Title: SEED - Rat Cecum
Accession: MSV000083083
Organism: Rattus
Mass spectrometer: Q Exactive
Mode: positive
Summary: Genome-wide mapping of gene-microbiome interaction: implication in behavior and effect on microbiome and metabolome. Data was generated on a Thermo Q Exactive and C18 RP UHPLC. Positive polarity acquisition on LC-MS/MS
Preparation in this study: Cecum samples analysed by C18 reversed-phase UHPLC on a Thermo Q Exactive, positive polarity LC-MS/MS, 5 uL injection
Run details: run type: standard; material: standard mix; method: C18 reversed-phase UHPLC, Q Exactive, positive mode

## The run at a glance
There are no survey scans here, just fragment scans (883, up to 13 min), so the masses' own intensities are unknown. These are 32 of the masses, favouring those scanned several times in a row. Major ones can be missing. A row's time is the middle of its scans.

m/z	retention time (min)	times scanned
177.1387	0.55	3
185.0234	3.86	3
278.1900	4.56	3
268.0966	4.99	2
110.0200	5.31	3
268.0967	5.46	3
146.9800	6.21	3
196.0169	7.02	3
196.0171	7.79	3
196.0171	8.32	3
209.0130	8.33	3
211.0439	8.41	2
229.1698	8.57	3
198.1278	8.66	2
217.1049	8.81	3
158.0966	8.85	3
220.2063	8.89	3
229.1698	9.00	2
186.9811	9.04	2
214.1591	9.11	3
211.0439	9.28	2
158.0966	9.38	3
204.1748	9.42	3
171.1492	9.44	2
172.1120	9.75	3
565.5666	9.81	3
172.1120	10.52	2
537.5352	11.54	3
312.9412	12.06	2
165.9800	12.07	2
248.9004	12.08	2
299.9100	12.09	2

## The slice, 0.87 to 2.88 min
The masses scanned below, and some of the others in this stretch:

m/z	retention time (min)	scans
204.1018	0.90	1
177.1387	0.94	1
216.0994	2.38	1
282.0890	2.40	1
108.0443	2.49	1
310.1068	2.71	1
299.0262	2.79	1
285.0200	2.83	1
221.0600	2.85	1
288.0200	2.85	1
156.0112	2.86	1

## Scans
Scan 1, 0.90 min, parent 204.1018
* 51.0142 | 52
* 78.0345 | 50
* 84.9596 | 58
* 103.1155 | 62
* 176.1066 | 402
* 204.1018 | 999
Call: Neutral losses: CO to 176.1066. Assigned ions: 176.1066 C11H14NO+, 78.0345 C5H4N+. C12H14NO2+; most likely C12H13NO2 as [M+H]+. No structure assigned.

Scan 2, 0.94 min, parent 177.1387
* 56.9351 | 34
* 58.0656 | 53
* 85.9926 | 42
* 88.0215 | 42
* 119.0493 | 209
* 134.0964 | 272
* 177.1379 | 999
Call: C11H17N2+; most likely C11H16N2 as [M+H]+. No structure assigned.

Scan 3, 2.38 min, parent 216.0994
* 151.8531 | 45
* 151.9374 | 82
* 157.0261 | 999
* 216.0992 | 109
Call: Neutral losses: C3H9N to 157.0261. Ion formula probably C11H15NNaO2+.

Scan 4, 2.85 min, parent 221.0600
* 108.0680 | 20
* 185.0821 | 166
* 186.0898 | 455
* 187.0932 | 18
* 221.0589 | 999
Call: C10H10ClN4+; most likely C10H9ClN4 as [M+H]+. No structure assigned.
Chance of each structure for C10H9ClN4 [M+H]+: 4-N-(6-chloropyridazin-3-yl)benzene-1,4-diamine, Nc1ccc(Nc2ccc(Cl)nn2)cc1 0.22 | Nc1ccc(Nc2nccc(Cl)n2)cc1 (in silico) 0.03 | not listed 0.75

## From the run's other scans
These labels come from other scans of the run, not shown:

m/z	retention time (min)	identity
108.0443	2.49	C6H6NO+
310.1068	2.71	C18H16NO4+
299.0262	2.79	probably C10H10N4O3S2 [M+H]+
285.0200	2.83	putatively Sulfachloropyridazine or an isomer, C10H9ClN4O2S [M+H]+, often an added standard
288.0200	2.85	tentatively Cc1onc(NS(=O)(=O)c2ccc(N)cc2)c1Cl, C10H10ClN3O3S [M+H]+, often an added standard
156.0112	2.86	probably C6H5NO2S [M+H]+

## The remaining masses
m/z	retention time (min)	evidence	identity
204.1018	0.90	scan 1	probably C12H13NO2 [M+H]+
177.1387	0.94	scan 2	probably C11H16N2 [M+H]+
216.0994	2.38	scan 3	tentatively C11H15NNaO2+
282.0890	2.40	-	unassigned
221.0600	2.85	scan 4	probably C10H9ClN4 [M+H]+